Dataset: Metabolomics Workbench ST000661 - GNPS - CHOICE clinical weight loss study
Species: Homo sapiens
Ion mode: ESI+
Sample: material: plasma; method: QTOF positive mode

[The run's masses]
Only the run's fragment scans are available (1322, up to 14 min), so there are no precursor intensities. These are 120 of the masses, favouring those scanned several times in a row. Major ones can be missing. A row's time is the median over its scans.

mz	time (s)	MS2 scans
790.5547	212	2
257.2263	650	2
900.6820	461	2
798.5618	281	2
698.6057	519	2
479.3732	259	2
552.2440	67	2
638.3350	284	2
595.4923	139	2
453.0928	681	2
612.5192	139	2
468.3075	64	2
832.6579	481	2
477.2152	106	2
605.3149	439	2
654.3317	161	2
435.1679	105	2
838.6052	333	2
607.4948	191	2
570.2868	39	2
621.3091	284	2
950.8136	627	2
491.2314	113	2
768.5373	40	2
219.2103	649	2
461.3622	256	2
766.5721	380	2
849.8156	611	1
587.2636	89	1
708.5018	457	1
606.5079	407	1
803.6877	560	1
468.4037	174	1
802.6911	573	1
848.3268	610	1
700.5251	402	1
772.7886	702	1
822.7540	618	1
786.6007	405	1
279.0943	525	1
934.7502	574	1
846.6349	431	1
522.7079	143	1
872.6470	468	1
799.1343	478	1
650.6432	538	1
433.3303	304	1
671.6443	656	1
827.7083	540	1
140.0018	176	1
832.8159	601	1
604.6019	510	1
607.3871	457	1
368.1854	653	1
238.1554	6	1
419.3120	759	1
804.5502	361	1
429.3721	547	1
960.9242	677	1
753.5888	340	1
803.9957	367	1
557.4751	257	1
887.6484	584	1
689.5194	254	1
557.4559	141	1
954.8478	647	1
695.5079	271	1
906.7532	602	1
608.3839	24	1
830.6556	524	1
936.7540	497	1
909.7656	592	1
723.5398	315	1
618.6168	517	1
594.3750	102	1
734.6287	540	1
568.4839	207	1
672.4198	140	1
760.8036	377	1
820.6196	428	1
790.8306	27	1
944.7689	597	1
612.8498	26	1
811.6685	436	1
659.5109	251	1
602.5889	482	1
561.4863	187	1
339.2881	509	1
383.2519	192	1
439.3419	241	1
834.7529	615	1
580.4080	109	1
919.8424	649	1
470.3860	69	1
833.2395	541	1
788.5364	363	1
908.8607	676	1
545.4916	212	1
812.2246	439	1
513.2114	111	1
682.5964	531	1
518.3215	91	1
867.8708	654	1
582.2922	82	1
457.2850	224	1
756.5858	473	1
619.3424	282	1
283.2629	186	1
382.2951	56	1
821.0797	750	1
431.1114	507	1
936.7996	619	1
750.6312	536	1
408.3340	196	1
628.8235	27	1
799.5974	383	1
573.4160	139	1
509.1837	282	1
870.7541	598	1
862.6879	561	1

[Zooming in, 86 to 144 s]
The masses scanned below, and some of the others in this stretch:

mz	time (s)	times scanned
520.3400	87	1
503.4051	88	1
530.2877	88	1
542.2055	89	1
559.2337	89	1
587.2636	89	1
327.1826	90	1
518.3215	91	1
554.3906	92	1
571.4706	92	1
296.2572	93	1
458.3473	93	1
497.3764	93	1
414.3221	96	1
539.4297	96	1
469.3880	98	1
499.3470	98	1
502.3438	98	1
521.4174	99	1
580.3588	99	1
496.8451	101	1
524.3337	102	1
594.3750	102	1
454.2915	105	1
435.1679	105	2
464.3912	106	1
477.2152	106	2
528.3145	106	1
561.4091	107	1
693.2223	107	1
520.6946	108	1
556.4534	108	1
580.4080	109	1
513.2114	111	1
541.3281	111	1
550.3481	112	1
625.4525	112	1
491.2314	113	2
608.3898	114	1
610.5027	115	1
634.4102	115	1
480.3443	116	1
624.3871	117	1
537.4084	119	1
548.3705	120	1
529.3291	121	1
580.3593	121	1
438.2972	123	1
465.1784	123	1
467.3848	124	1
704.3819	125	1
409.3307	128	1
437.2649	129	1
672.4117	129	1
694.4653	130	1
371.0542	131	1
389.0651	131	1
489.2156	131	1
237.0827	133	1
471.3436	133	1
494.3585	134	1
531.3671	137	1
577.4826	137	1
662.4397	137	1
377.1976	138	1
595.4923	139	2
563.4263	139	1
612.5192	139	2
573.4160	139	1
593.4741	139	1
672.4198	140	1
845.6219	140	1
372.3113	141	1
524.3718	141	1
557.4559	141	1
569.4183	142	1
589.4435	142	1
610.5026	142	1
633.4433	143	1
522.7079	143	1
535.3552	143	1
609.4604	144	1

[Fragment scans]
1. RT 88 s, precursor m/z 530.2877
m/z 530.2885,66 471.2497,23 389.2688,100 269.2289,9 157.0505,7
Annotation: Tentative composition C26H45NO8P+.
Annotated peaks:
157.0505 = C7H9O4+
389.2688 = C24H37O4+
471.2497 = C24H40O7P+ loss of C2H5NO
530.2885 = C26H45NO8P+ (precursor)

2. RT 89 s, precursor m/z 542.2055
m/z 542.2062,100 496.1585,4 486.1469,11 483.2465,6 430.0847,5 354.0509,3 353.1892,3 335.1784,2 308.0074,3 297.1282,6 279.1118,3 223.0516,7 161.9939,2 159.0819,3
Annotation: Losses from the precursor: C4H8 to 486.1469. No formula scored well. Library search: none.

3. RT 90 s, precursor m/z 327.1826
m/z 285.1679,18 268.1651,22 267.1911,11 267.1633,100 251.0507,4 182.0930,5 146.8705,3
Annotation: Reads as metal adduct ion.

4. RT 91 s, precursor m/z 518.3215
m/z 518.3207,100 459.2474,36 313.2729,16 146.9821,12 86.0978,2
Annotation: A weak lead: LPC 16:0, C24H50NO7P, [M+Na]+.
Annotated peaks:
146.9821 = C2H5NaO4P+
313.2729 = C19H37O3+
459.2474 = C21H41NaO7P+ loss of C3H9N
518.3207 = C24H50NNaO7P+ (precursor)

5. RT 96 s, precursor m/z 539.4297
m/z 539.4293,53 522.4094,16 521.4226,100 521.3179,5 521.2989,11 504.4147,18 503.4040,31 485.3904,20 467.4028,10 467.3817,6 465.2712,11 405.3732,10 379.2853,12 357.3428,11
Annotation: Tentative composition C32H59O6+.

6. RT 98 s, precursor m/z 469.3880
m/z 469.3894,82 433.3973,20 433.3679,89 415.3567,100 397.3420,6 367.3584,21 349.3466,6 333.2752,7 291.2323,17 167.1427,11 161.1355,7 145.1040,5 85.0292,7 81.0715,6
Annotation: Ion C28H53O5+, likely [M+H]+ of C28H52O5; structure open.
Annotated peaks:
85.0292 = C4H5O2+
167.1427 = C11H19O+
349.3466 = C24H45O+
367.3584 = C24H47O2+
415.3567 = C28H47O2+ loss of 3 H2O
433.3679 = C28H49O3+ loss of 2 H2O
469.3894 = C28H53O5+ (precursor)

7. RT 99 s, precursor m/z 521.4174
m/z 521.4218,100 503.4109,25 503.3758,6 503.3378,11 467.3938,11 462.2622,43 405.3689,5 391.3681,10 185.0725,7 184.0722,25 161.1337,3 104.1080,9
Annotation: Fragments with one fitting formula: 161.1337 C12H17+, 104.1080 C5H14NO+. Possible markers: 104.1080 (choline). No formula scored well. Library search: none.

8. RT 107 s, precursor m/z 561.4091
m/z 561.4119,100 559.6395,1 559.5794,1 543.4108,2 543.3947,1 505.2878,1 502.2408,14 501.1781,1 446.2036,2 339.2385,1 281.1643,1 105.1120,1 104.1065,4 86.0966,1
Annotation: Tentative composition C32H58NaO6+. This ion alone may not settle the call.

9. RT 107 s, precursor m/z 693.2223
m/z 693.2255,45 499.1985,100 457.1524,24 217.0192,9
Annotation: Ranked ion formulas (unconfirmed): C21H45N2O21S+, score 0.49. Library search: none.

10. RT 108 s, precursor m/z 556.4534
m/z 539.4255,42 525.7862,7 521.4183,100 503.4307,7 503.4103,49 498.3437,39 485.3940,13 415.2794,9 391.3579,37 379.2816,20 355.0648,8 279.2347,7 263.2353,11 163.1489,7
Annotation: Losses from the precursor: H2O + NH3 to 521.4183. Fragments with one fitting formula: 163.1489 C12H19+. No formula scored well. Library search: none.

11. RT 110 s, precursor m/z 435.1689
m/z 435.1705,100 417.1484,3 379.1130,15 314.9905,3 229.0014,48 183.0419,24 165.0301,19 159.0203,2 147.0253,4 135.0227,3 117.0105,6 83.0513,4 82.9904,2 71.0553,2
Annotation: Composition C19H33O7P2+; not identified further. This scan alone may not settle the call.

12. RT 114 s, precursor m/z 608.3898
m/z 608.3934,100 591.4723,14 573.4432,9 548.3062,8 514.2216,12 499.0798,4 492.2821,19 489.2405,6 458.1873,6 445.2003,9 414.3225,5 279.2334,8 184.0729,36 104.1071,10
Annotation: Tentative composition C30H59NO9P+.

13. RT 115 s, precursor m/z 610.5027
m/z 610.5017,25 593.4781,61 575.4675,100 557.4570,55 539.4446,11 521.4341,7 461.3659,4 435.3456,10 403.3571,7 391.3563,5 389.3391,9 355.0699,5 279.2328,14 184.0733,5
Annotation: Ion C36H68NO6+, likely [M+NH4]+ of C36H64O6; structure open.
Annotated peaks:
279.2328 = C18H31O2+
391.3563 = C26H47O2+
403.3571 = C27H47O2+
435.3456 = C27H47O4+
521.4341 = C36H57O2+
539.4446 = C36H59O3+
557.4570 = C36H61O4+ loss of 2 H2O + NH3
575.4675 = C36H63O5+ loss of H2O + NH3
593.4781 = C36H65O6+ loss of NH3
610.5017 = C36H68NO6+ (precursor)

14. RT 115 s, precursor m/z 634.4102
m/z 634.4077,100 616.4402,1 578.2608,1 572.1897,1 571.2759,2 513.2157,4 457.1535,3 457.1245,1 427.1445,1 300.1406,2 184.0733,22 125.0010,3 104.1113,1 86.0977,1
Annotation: Tentative composition C32H61NO9P+. This scan alone may not settle the call.
Annotated peaks:
125.0010 = C2H6O4P+
184.0733 = C5H15NO4P+
300.1406 = C21H18NO+
634.4077 = C32H61NO9P+ (precursor)

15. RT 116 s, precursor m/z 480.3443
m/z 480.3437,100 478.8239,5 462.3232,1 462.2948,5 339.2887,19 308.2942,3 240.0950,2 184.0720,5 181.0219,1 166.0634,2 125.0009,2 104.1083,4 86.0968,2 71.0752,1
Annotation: A weak lead: LPE O-19:1, C24H50NO6P, [M+H]+.
Annotated peaks:
86.0968 = C5H12N+
125.0009 = C2H6O4P+
166.0634 = C5H13NO3P+
308.2942 = C20H38NO+
339.2887 = C21H39O3+
480.3437 = C24H51NO6P+ (precursor)

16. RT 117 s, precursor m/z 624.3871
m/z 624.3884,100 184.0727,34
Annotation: Composition C30H59NO10P+; not identified further.

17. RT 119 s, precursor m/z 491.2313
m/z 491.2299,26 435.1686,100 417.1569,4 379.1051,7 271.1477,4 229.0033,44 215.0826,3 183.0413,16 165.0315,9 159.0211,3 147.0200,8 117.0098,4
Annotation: Tentative composition C23H41O7P2+. Likely class: Benzene and substituted derivatives.
Annotated peaks:
147.0200 = C5H8O3P+
165.0315 = C5H10O4P+
229.0033 = C5H11O6P2+
271.1477 = C14H24O3P+
435.1686 = C19H33O7P2+ loss of C4H8
491.2299 = C23H41O7P2+ (precursor)

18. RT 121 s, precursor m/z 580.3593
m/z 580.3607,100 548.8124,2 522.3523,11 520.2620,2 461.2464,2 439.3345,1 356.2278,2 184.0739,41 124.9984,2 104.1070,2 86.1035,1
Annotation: Ranked ion formulas (unconfirmed): C30H50N3O8+, score 0.17. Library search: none.

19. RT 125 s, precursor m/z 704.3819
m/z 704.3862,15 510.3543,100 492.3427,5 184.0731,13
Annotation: Ranked ion formulas (unconfirmed): C38H58NO9S+, score 0.25. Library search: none.

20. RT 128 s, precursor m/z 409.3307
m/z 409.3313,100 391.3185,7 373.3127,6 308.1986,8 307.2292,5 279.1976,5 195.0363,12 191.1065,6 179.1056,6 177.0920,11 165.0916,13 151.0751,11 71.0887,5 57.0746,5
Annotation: Tentative composition C25H45O4+. This scan alone may not settle the call.
Annotated peaks:
151.0751 = C9H11O2+
165.0916 = C10H13O2+
177.0920 = C11H13O2+
191.1065 = C12H15O2+
279.1976 = C17H27O3+
307.2292 = C19H31O3+
373.3127 = C25H41O2+ loss of 2 H2O
409.3313 = C25H45O4+ (precursor)

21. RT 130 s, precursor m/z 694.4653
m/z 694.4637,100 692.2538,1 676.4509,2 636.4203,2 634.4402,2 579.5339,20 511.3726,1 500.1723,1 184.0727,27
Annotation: Tentative composition C35H69NO10P+.

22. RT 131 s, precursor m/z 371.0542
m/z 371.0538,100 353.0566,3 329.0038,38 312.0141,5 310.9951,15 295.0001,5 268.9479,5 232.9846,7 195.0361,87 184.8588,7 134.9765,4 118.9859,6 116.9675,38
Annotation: Reads as metal adduct ion.

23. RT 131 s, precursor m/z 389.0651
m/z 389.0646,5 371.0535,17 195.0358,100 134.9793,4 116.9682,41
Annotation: The ion at 195.0358 would be the monomer if this is a proton-bound dimer. No formula scored well. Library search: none.

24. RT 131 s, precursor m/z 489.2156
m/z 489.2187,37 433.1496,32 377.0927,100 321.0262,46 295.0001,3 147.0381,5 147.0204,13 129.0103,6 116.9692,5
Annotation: Tentative composition C23H39O7P2+. This ion alone may not settle the call.
Annotated peaks:
147.0204 = C5H8O3P+
377.0927 = C15H23O7P2+
489.2187 = C23H39O7P2+ (precursor)

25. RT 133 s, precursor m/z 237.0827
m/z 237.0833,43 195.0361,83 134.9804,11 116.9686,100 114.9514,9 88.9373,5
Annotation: Reads as inorganic or metal-containing ion.

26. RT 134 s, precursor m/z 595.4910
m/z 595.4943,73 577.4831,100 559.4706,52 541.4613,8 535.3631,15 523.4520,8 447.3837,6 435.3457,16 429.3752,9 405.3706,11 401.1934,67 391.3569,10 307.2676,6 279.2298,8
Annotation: Ion C36H67O6+, likely [M+H]+ of C36H66O6; structure open. This scan alone may not settle the call.
Annotated peaks:
391.3569 = C26H47O2+
435.3457 = C27H47O4+
447.3837 = C29H51O3+
523.4520 = C36H59O2+
541.4613 = C36H61O3+ loss of 3 H2O
559.4706 = C36H63O4+ loss of 2 H2O
577.4831 = C36H65O5+ loss of H2O
595.4943 = C36H67O6+ (precursor)

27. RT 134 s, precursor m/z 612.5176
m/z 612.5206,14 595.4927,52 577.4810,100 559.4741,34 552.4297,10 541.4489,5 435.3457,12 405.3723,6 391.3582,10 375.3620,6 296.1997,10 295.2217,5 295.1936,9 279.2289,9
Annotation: Appears at about the same time as scan 26, and the two masses fit one molecule, C36H66O6, as [M+H]+ there and [M+NH4]+ here. That would make the ion C36H70NO6+.
Annotated peaks:
375.3620 = C26H47O+
391.3582 = C26H47O2+
405.3723 = C27H49O2+
541.4489 = C32H61O6+ loss of C4H9N
559.4741 = C36H63O4+ loss of 2 H2O + NH3
577.4810 = C36H65O5+ loss of H2O + NH3
595.4927 = C36H67O6+ loss of NH3
612.5206 = C36H70NO6+ (precursor)

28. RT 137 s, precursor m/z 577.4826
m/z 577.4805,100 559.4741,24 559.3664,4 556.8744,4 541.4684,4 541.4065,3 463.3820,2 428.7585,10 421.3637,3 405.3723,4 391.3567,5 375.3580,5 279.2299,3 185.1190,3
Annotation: Appears at about the same time as scan 26, and the two masses fit one molecule, C36H66O6, as [M+H]+ there and [M+H-H2O]+ here. So this ion is probably C36H65O5+.

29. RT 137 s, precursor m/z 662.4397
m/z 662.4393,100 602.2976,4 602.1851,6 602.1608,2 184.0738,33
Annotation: Tentative composition C34H65NO9P+.
Annotated peaks:
184.0738 = C5H15NO4P+
662.4393 = C34H65NO9P+ (precursor)

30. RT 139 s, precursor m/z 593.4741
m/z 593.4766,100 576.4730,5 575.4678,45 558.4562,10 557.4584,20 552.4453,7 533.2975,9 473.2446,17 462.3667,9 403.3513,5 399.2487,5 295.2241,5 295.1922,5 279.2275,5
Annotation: Tentative composition C36H65O6+. This scan alone may not settle the call.

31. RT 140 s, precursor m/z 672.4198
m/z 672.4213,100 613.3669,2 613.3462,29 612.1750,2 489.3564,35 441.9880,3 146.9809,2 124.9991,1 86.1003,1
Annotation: Tentative composition C33H64NNaO9P+.
Annotated peaks:
613.3462 = C30H55NaO9P+ loss of C3H9N
672.4213 = C33H64NNaO9P+ (precursor)

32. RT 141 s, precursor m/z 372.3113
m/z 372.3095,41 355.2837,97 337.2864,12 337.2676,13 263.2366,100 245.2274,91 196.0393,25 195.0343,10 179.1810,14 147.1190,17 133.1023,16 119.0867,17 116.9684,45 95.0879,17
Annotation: Tentative composition C21H42NO4+. This scan alone may not settle the call.
Annotated peaks:
119.0867 = C9H11+
133.1023 = C10H13+
245.2274 = C18H29+
263.2366 = C18H31O+
355.2837 = C21H39O4+ loss of NH3
372.3095 = C21H42NO4+ (precursor)

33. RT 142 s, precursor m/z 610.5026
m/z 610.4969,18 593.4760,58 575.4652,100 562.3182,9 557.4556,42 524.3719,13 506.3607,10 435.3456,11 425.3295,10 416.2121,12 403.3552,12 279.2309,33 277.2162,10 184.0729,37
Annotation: Losses from the precursor: NH3 to 593.4760. Ranked ion formulas (unconfirmed): C36H68NO6+, score 0.91. Under C36H68NO6+: assigned ions: 593.4760 C36H65O6+, 575.4652 C36H63O5+, 557.4556 C36H61O4+, 435.3456 C27H47O4+, 425.3295 C25H45O5+, 277.2162 C18H29O2+. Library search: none.

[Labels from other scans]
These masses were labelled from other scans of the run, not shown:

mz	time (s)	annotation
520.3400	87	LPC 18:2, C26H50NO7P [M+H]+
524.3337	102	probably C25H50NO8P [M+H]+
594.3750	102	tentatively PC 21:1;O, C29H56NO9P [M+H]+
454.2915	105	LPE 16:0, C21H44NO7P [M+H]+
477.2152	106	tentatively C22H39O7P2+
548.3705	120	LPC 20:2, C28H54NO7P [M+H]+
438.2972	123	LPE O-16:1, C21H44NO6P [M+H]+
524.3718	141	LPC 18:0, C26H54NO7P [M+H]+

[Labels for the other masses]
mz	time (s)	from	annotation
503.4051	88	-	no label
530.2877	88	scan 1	tentatively C26H45NO8P+
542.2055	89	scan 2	no label
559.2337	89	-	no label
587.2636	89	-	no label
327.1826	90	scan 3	probably a metal adduct ion
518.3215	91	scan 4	tentatively LPC 16:0, C24H50NO7P [M+Na]+
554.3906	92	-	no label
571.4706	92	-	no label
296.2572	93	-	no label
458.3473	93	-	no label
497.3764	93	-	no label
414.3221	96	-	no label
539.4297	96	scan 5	tentatively C32H59O6+
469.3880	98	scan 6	probably C28H52O5 [M+H]+
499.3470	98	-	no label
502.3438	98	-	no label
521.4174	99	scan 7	no label
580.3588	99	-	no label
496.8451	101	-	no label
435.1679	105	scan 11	probably C19H33O7P2+
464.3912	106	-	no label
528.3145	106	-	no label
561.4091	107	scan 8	tentatively C32H58NaO6+
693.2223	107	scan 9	no label
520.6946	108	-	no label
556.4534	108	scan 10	no label
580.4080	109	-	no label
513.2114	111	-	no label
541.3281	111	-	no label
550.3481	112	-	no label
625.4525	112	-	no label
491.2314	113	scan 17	tentatively C23H41O7P2+
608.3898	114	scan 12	tentatively C30H59NO9P+
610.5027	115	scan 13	probably C36H64O6 [M+NH4]+
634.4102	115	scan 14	tentatively C32H61NO9P+
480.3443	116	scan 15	tentatively LPE O-19:1, C24H50NO6P [M+H]+
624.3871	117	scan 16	C30H59NO10P+
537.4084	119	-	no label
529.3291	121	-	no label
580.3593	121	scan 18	no label
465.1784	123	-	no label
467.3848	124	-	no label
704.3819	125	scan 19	no label
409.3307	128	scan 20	tentatively C25H45O4+
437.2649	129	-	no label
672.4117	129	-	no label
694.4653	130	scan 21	tentatively C35H69NO10P+
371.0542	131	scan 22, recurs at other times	probably a metal adduct ion (perhaps background, or a peak's tail)
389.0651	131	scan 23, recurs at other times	no label (perhaps background, or a peak's tail)
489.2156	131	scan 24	tentatively C23H39O7P2+
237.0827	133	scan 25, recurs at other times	probably an inorganic or metal-containing ion (perhaps background, or a peak's tail)
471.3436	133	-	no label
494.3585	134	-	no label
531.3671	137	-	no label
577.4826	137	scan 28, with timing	probably [M+H-H2O]+ of the molecule that gives 595.4923 (C36H66O6)
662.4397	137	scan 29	tentatively C34H65NO9P+
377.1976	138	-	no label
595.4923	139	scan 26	probably C36H66O6 [M+H]+
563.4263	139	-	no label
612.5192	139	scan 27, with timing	probably [M+NH4]+ of the molecule that gives 595.4923 (C36H66O6)
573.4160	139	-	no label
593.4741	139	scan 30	tentatively C36H65O6+
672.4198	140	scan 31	tentatively C33H64NNaO9P+
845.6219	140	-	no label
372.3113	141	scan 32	tentatively C21H42NO4+
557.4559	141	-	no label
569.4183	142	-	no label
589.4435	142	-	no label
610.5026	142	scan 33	no label
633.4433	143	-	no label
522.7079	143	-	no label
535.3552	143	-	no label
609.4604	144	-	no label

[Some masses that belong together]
- At 139 s, 3 masses probably come from one molecule, C36H66O6: 595.4923 [M+H]+, 612.5192 [M+NH4]+ and 577.4826 [M+H-H2O]+.